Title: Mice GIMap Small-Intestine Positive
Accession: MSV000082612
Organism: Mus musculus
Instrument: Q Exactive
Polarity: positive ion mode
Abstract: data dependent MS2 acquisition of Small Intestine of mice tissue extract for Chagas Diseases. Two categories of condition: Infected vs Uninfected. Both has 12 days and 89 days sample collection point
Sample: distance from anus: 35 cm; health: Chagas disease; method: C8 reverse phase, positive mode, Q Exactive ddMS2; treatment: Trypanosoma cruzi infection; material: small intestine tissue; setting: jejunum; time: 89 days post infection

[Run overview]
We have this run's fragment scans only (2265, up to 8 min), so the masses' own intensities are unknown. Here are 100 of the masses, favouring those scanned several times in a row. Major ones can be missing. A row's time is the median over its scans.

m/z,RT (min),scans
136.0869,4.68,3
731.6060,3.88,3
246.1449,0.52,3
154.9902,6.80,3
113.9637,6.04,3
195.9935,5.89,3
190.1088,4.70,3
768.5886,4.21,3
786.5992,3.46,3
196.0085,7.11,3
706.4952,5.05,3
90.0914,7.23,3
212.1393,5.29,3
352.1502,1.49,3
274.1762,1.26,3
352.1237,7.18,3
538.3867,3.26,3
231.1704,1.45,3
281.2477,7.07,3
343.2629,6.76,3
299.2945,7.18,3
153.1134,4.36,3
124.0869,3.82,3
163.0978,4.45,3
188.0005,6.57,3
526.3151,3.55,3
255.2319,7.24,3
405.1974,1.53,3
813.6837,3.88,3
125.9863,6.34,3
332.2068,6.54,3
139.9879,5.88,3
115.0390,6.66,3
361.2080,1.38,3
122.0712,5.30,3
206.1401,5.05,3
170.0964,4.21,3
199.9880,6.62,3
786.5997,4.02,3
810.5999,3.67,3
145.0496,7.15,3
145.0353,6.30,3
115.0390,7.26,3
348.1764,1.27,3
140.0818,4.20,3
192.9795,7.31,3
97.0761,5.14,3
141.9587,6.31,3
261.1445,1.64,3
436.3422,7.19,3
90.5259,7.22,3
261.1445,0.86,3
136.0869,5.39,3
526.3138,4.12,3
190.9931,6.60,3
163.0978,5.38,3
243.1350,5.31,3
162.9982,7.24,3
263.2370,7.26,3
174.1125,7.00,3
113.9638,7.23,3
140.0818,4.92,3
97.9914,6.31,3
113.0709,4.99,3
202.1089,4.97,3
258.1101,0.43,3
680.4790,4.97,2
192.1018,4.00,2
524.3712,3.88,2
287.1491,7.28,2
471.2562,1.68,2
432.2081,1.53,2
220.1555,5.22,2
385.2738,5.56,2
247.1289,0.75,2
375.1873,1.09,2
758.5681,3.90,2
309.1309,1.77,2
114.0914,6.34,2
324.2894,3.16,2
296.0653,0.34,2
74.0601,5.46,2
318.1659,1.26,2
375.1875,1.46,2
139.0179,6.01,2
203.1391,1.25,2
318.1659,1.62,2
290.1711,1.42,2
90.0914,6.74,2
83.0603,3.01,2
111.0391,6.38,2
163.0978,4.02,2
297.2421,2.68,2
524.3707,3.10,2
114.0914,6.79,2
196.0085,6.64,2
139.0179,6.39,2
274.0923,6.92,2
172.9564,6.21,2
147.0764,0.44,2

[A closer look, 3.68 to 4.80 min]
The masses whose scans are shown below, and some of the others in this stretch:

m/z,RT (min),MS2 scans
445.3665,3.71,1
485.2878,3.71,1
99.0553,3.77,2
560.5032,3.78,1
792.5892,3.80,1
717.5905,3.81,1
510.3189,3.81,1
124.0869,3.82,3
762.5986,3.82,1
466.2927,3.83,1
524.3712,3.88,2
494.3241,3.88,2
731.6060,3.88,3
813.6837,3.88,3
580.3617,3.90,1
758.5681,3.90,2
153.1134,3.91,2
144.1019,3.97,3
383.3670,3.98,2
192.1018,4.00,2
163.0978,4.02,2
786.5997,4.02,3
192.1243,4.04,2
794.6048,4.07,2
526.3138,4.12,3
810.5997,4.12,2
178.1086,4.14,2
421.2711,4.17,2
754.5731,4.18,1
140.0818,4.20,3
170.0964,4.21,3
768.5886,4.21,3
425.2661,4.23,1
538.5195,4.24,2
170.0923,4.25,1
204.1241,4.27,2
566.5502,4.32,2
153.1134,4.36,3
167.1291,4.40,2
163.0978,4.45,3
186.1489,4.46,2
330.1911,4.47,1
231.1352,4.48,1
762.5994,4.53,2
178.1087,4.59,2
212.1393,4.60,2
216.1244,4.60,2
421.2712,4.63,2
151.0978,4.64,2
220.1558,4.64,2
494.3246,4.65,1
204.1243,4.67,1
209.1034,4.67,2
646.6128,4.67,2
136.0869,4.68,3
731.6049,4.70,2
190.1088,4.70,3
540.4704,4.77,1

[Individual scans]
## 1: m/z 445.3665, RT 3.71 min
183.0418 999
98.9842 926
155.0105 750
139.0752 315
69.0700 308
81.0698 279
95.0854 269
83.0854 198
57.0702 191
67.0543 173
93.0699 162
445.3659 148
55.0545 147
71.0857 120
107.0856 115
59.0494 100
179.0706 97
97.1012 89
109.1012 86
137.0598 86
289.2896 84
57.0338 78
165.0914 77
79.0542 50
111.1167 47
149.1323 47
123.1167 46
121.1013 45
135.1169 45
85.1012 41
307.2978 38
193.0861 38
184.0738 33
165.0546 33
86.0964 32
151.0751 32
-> Ion formula C29H49O3+; adduct and structure open. This scan alone may not settle the call.

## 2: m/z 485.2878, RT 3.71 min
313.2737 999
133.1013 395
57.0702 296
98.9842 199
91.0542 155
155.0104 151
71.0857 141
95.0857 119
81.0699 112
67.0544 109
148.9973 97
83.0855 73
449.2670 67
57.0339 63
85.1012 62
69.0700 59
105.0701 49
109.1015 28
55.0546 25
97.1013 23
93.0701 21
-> Tentatively the lipid LPG 16:0 (C22H45O9P, [M+H]+).
Assigned peaks:
57.0339: C3H5O+
57.0702: C4H9+
67.0544: C5H7+
69.0700: C5H9+
71.0857: C5H11+
81.0699: C6H9+
83.0855: C6H11+
85.1012: C6H13+
91.0542: C7H7+
95.0857: C7H11+
98.9842: H4O4P+
105.0701: C8H9+
133.1013: C10H13+
155.0104: C3H8O5P+
313.2737: C19H37O3+ (C3H9O6P lost)
449.2670: C22H42O7P+ (2 H2O lost)

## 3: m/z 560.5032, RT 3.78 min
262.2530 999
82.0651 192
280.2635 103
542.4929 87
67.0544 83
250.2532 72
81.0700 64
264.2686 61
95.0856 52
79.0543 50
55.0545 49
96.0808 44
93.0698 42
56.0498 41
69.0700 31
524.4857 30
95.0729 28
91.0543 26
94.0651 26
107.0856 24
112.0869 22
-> C36H66NO3+; most likely C36H65NO3 as [M+H]+. No structure assigned.
Assigned peaks:
55.0545: C4H7+
56.0498: C3H6N+
67.0544: C5H7+
79.0543: C6H7+
81.0700: C6H9+
82.0651: C5H8N+
93.0698: C7H9+
95.0856: C7H11+
96.0808: C6H10N+
250.2532: C17H32N+
262.2530: C18H32N+
264.2686: C18H34N+
280.2635: C18H34NO+
542.4929: C36H64NO2+ (H2O lost)

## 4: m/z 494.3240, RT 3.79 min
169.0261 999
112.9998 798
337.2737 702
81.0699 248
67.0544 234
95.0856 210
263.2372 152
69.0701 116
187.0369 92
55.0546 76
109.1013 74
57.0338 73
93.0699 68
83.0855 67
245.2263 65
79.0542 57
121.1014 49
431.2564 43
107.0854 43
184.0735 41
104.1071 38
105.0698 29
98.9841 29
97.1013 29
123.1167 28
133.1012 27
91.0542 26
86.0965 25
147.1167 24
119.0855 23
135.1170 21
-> C24H49NO7P+; most likely C24H45O7P as [M+NH4]+. No structure assigned. Class: Glycerophospholipids.
Assigned peaks:
55.0546: C4H7+
57.0338: C3H5O+
67.0544: C5H7+
69.0701: C5H9+
79.0542: C6H7+
81.0699: C6H9+
83.0855: C6H11+
93.0699: C7H9+
95.0856: C7H11+
107.0854: C8H11+
109.1013: C8H13+
112.9998: CH6O4P+
121.1014: C9H13+
169.0261: C4H10O5P+
184.0735: C5H15NO4P+
187.0369: C4H12O6P+
245.2263: C18H29+
263.2372: C18H31O+
337.2737: C21H37O3+
431.2564: C22H40O6P+

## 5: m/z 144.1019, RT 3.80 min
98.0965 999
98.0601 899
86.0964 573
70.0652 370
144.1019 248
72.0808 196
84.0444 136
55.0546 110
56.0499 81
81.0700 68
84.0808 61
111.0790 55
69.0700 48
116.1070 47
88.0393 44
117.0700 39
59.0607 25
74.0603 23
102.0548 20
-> Ion formula C7H14NO2+; adduct and structure open.
Assigned peaks:
55.0546: C4H7+ (C3H7NO2 lost)
56.0499: C3H6N+ (C4H8O2 lost)
69.0700: C5H9+ (C2H5NO2 lost)
70.0652: C4H8N+ (C3H6O2 lost)
72.0808: C4H10N+ (C3H4O2 lost)
81.0700: C6H9+ (CH5NO2 lost)
84.0444: C4H6NO+ (C3H8O lost)
84.0808: C5H10N+ (C2H4O2 lost)
86.0964: C5H12N+ (C2H2O2 lost)
88.0393: C3H6NO2+ (C4H8 lost)
98.0601: C5H8NO+ (C2H6O lost)
98.0965: C6H12N+ (CH2O2 lost)
116.1070: C6H14NO+ (CO lost)
144.1019: precursor

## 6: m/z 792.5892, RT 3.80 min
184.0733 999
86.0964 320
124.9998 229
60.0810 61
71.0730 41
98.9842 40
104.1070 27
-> Level 3: PC O-38:6 | C46H82NO7P | [M+H]+.
Assigned peaks:
60.0810: C3H10N+
86.0964: C5H12N+
98.9842: H4O4P+
124.9998: C2H6O4P+
184.0733: C5H15NO4P+

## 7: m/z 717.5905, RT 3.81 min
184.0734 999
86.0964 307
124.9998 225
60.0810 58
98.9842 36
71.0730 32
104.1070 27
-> Level 3: SM 35:1;O2 | C40H81N2O6P | [M+H]+.
Assigned peaks:
60.0810: C3H10N+
86.0964: C5H12N+
124.9998: C2H6O4P+
184.0734: C5H15NO4P+

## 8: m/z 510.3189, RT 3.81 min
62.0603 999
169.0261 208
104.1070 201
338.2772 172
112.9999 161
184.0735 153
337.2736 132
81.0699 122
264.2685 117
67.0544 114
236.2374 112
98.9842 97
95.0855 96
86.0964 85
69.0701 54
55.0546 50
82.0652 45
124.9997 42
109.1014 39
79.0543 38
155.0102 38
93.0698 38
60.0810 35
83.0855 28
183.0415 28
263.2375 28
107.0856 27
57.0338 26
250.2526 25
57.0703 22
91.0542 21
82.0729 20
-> C24H49NO8P+; most likely C24H48NO8P as [M+H]+. No structure assigned. Class: Glycerophospholipids.
Assigned peaks:
55.0546: C4H7+
62.0603: C2H8NO+
67.0544: C5H7+
69.0701: C5H9+
81.0699: C6H9+
82.0652: C5H8N+
86.0964: C5H12N+
95.0855: C7H11+
98.9842: H4O4P+
104.1070: C5H14NO+
112.9999: CH6O4P+
124.9997: C2H6O4P+
169.0261: C4H10O5P+
184.0735: C5H15NO4P+
236.2374: C16H30N+
264.2685: C18H34N+
337.2736: C21H37O3+

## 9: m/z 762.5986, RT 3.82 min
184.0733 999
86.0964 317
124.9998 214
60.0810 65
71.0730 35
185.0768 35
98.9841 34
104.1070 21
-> Fragments are those of a phosphatidylcholine. Mass fits PC 34:0, C42H84NO8P, as [M+H]+.
Assigned peaks:
60.0810: C3H10N+
86.0964: C5H12N+
124.9998: C2H6O4P+
184.0733: C5H15NO4P+

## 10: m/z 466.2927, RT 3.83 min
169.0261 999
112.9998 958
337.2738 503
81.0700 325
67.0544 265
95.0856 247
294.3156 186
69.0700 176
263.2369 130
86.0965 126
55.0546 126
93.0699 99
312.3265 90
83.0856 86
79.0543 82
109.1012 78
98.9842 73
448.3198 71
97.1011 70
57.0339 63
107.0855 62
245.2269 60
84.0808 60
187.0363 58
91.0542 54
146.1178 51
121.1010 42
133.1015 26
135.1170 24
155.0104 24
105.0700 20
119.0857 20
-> [M+NH4]+ of C22H41O7P; a weak lead is CCCCCC=CCC=CCCCCCCCC(=O)OCC(O)COP(=O)(O)OC or something close to it. Class: Glycerophospholipids.
Assigned peaks:
55.0546: C4H7+
57.0339: C3H5O+
67.0544: C5H7+
69.0700: C5H9+
79.0543: C6H7+
81.0700: C6H9+
83.0856: C6H11+
91.0542: C7H7+
93.0699: C7H9+
95.0856: C7H11+
97.1011: C7H13+
98.9842: H4O4P+
107.0855: C8H11+
109.1012: C8H13+
112.9998: CH6O4P+
121.1010: C9H13+
169.0261: C4H10O5P+
187.0363: C4H12O6P+
245.2269: C18H29+
263.2369: C18H31O+
294.3156: C20H40N+ (C2H5O7P lost)
312.3265: C20H42NO+ (C2H3O6P lost)
337.2738: C21H37O3+

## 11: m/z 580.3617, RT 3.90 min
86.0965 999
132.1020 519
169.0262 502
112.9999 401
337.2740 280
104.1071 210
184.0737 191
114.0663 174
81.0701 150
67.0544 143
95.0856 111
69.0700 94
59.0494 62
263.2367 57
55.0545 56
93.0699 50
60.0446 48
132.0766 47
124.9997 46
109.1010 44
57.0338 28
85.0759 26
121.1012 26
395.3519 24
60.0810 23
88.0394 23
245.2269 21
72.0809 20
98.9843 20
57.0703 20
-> C28H55NO9P+; most likely C28H54NO9P as [M+H]+. No structure assigned. This scan alone may not settle the call.
Assigned peaks:
55.0545: C4H7+
59.0494: C3H7O+
60.0446: C2H6NO+
67.0544: C5H7+
69.0700: C5H9+
81.0701: C6H9+
86.0965: C5H12N+
93.0699: C7H9+
95.0856: C7H11+
104.1071: C5H14NO+
109.1010: C8H13+
112.9999: CH6O4P+
124.9997: C2H6O4P+
132.1020: C6H14NO2+
169.0262: C4H10O5P+
184.0737: C5H15NO4P+
263.2367: C18H31O+
337.2740: C21H37O3+

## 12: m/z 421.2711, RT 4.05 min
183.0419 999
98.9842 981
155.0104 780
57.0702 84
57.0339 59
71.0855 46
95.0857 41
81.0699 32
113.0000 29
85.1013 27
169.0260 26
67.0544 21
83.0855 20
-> Tentative composition C21H42O6P+.
Assigned peaks:
57.0339: C3H5O+
57.0702: C4H9+
71.0855: C5H11+
95.0857: C7H11+
98.9842: H4O4P+
155.0104: C3H8O5P+
183.0419: C5H12O5P+

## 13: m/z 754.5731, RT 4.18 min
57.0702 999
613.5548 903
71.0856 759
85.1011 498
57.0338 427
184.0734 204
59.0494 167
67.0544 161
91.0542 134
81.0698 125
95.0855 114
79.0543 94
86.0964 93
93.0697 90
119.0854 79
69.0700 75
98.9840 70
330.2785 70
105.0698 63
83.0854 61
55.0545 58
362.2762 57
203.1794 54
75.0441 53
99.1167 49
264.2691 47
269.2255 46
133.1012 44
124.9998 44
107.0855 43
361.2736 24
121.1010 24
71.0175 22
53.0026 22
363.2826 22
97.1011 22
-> Tentative composition C43H81NO7P+.
Assigned peaks:
55.0545: C4H7+
57.0338: C3H5O+
57.0702: C4H9+
59.0494: C3H7O+
67.0544: C5H7+
69.0700: C5H9+
71.0856: C5H11+
75.0441: C3H7O2+
79.0543: C6H7+
81.0698: C6H9+
83.0854: C6H11+
85.1011: C6H13+
86.0964: C5H12N+
91.0542: C7H7+
93.0697: C7H9+
95.0855: C7H11+
98.9840: H4O4P+
99.1167: C7H15+
105.0698: C8H9+
107.0855: C8H11+
119.0854: C9H11+
124.9998: C2H6O4P+
133.1012: C10H13+
184.0734: C5H15NO4P+
203.1794: C15H23+
264.2691: C18H34N+
269.2255: C20H29+
330.2785: C22H36NO+
613.5548: C41H73O3+ (C2H8NO4P lost)

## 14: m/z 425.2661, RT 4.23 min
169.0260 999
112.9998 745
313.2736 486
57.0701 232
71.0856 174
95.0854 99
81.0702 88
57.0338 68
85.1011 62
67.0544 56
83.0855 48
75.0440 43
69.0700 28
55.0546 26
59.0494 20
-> [M+H]+ of C20H41O7P; a weak lead is CCCCCCCCCCCCCCCC(=O)OCC(O)COP(=O)(O)OC or something close to it.
Assigned peaks:
57.0338: C3H5O+
57.0701: C4H9+
67.0544: C5H7+
71.0856: C5H11+
75.0440: C3H7O2+
81.0702: C6H9+
83.0855: C6H11+
85.1011: C6H13+
95.0854: C7H11+
112.9998: CH6O4P+
169.0260: C4H10O5P+
313.2736: C19H37O3+ (CH5O4P lost)

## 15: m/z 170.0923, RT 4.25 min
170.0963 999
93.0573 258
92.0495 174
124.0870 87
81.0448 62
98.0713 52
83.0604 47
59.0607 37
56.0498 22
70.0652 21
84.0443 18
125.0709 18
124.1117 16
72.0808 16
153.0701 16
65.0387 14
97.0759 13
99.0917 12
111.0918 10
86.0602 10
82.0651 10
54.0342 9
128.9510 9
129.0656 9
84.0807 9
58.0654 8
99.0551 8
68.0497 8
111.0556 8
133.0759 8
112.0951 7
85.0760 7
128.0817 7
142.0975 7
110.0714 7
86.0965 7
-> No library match. Candidate ion formulas, none certain: C7H12N3O2+, score 0.86. Top candidate: [M+H]+ of C7H11N3O2. Assuming C7H12N3O2+: assigned product ions: 125.0709 C6H9N2O+, 124.0870 C6H10N3+, 111.0918 C6H11N2+, 99.0917 C5H11N2+, 98.0713 C4H8N3+, 97.0759 C5H9N2+, 92.0495 C6H6N+, 84.0443 C4H6NO+, 83.0604 C4H7N2+, 81.0448 C4H5N2+, 72.0808 C4H10N+, 70.0652 C4H8N+, 65.0387 C5H5+, 59.0607 C2H7N2+, 56.0498 C3H6N+. Losses from the precursor: CH2O2 to 124.0870.

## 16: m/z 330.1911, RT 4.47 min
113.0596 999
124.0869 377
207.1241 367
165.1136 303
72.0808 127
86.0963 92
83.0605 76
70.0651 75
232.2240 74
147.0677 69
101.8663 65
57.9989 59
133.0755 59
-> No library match. No confident formula. Fragments with one fitting formula: 165.1136 C8H13N4+, 133.0755 C8H9N2+, 124.0869 C6H10N3+, 113.0596 C6H9O2+, 86.0963 C5H12N+, 83.0605 C4H7N2+, 72.0808 C4H10N+, 70.0651 C4H8N+.

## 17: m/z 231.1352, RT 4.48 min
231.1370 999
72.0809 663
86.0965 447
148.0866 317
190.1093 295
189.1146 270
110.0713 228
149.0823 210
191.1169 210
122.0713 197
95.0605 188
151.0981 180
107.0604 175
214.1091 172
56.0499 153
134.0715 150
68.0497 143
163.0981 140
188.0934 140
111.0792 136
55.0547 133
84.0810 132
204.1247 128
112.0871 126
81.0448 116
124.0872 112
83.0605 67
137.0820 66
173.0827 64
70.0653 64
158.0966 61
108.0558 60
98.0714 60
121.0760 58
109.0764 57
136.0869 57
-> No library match. Candidate ion formulas, none certain: C11H15N6+, score 0.73. Assuming C11H15N6+: fragments: 214.1091 C11H12N5+, 204.1247 C10H14N5+, 190.1093 C9H12N5+, 188.0934 C9H10N5+, 173.0827 C9H9N4+, 163.0981 C8H11N4+, 151.0981 C7H11N4+, 149.0823 C7H9N4+, 148.0866 C8H10N3+, 137.0820 C6H9N4+, 136.0869 C7H10N3+, 134.0715 C7H8N3+, 124.0872 C6H10N3+, 122.0713 C6H8N3+, 121.0760 C7H9N2+, 112.0871 C5H10N3+, 110.0713 C5H8N3+, 109.0764 C6H9N2+, 108.0558 C5H6N3+, 107.0604 C6H7N2+, 98.0714 C4H8N3+, 95.0605 C5H7N2+, 86.0965 C5H12N+, 84.0810 C5H10N+, 83.0605 C4H7N2+, 81.0448 C4H5N2+, 72.0809 C4H10N+, 70.0653 C4H8N+, 68.0497 C4H6N+, 56.0499 C3H6N+, 55.0547 C4H7+. Losses from the precursor: NH3 to 214.1091, HCN to 204.1247.

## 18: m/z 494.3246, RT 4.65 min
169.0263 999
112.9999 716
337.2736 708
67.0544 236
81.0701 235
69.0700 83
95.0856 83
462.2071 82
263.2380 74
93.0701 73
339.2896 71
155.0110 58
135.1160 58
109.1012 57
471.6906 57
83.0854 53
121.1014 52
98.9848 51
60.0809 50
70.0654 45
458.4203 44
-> C24H49NO7P+; most likely C24H45O7P as [M+NH4]+. No structure assigned.
Assigned peaks:
67.0544: C5H7+
69.0700: C5H9+
81.0701: C6H9+
83.0854: C6H11+
93.0701: C7H9+
95.0856: C7H11+
98.9848: H4O4P+
109.1012: C8H13+
112.9999: CH6O4P+
121.1014: C9H13+
135.1160: C10H15+
155.0110: C3H8O5P+
169.0263: C4H10O5P+
263.2380: C18H31O+
337.2736: C21H37O3+
339.2896: C21H39O3+ (C3H10NO4P lost)

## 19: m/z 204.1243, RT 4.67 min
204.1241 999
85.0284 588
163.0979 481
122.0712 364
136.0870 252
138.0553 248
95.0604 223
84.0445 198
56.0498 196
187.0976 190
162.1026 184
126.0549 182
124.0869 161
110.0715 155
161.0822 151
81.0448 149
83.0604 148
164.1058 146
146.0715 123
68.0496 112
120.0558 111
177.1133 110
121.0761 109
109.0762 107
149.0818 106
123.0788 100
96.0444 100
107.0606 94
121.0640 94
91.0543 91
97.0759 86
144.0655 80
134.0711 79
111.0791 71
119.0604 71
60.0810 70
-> Tentative composition C10H14N5+.
Assigned peaks:
56.0498: C3H6N+ (C7H8N4 lost)
60.0810: C3H10N+ (C7H4N4 lost)
68.0496: C4H6N+ (C6H8N4 lost)
81.0448: C4H5N2+ (C6H9N3 lost)
83.0604: C4H7N2+ (C6H7N3 lost)
91.0543: C7H7+ (C3H7N5 lost)
95.0604: C5H7N2+ (C5H7N3 lost)
97.0759: C5H9N2+ (C5H5N3 lost)
107.0606: C6H7N2+ (C4H7N3 lost)
109.0762: C6H9N2+ (C4H5N3 lost)
110.0715: C5H8N3+ (C5H6N2 lost)
119.0604: C7H7N2+ (C3H7N3 lost)
120.0558: C6H6N3+ (C4H8N2 lost)
121.0640: C6H7N3+•
121.0761: C7H9N2+ (C3H5N3 lost)
122.0712: C6H8N3+ (C4H6N2 lost)
123.0788: C6H9N3+•
124.0869: C6H10N3+ (C4H4N2 lost)
134.0711: C7H8N3+ (C3H6N2 lost)
136.0870: C7H10N3+ (C3H4N2 lost)
146.0715: C8H8N3+ (C2H6N2 lost)
149.0818: C7H9N4+ (C3H5N lost)
161.0822: C8H9N4+ (C2H5N lost)
162.1026: C9H12N3+ (CH2N2 lost)
163.0979: C8H11N4+ (C2H3N lost)
164.1058: C8H12N4+•
187.0976: C10H11N4+ (NH3 lost)
204.1241: precursor

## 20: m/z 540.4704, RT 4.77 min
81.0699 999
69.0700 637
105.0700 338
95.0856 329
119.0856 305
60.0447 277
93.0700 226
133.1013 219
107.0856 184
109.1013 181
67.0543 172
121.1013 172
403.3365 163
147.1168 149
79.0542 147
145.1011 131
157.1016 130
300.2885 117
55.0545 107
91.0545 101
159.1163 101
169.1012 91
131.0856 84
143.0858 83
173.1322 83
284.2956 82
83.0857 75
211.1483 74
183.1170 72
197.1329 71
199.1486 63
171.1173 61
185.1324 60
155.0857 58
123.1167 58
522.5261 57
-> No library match. No confident formula. Fragments with one fitting formula: 173.1322 C13H17+, 171.1173 C13H15+, 169.1012 C13H13+, 159.1163 C12H15+, 157.1016 C12H13+, 155.0857 C12H11+, 147.1168 C11H15+, 145.1011 C11H13+, 143.0858 C11H11+, 133.1013 C10H13+, 131.0856 C10H11+, 123.1167 C9H15+, 121.1013 C9H13+, 119.0856 C9H11+, 109.1013 C8H13+, 107.0856 C8H11+, 105.0700 C8H9+, 95.0856 C7H11+, 93.0700 C7H9+, 91.0545 C7H7+, 83.0857 C6H11+, 81.0699 C6H9+, 79.0542 C6H7+, 69.0700 C5H9+, 67.0543 C5H7+, 60.0447 C2H6NO+, 55.0545 C4H7+.

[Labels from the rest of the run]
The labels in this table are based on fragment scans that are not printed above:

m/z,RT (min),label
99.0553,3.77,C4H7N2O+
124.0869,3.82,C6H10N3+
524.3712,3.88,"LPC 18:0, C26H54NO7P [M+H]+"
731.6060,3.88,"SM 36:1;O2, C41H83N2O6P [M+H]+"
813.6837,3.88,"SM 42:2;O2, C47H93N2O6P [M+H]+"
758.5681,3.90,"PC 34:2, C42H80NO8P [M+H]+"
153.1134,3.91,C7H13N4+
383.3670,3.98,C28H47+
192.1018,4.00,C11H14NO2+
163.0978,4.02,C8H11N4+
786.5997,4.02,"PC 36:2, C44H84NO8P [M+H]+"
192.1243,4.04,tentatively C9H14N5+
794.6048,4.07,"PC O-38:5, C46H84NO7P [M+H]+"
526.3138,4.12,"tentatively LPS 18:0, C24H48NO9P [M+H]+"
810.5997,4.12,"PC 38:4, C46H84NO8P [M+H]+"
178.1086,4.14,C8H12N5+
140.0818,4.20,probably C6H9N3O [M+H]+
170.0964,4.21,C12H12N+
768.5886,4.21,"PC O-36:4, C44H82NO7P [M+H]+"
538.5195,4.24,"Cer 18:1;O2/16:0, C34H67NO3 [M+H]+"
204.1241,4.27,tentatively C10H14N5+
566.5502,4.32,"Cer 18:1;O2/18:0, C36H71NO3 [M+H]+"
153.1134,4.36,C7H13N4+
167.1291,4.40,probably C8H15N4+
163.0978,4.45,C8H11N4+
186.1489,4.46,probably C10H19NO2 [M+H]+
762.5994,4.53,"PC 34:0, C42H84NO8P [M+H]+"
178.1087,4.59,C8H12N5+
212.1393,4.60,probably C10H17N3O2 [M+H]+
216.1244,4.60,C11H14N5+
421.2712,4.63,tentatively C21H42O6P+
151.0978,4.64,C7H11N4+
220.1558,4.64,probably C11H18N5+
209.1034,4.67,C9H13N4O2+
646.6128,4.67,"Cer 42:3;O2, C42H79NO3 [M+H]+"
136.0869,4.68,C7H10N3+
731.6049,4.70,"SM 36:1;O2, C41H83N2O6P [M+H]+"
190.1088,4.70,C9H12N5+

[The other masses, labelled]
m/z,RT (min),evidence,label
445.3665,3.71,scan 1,probably C29H49O3+
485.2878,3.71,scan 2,"tentatively LPG 16:0, C22H45O9P [M+H]+"
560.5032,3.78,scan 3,probably C36H65NO3 [M+H]+
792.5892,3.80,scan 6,"PC O-38:6, C46H82NO7P [M+H]+"
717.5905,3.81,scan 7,"SM 35:1;O2, C40H81N2O6P [M+H]+"
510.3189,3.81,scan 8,probably C24H48NO8P [M+H]+
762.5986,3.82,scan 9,"PC 34:0, C42H84NO8P [M+H]+"
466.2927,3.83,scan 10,"tentatively CCCCCC=CCC=CCCCCCCCC(=O)OCC(O)COP(=O)(O)OC or an isomer, C22H41O7P [M+NH4]+"
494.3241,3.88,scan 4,probably C24H45O7P [M+NH4]+
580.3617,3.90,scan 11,probably C28H54NO9P [M+H]+
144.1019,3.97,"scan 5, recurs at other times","C7H14NO2+ (perhaps background, or a peak's tail)"
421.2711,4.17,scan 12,tentatively C21H42O6P+
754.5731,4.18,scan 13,tentatively C43H81NO7P+
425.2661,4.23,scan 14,"tentatively CCCCCCCCCCCCCCCC(=O)OCC(O)COP(=O)(O)OC or an isomer, C20H41O7P [M+H]+"
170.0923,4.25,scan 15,not assigned
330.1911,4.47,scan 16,not assigned
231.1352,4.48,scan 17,not assigned
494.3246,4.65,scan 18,probably C24H45O7P [M+NH4]+
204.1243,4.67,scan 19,tentatively C10H14N5+
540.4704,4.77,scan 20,not assigned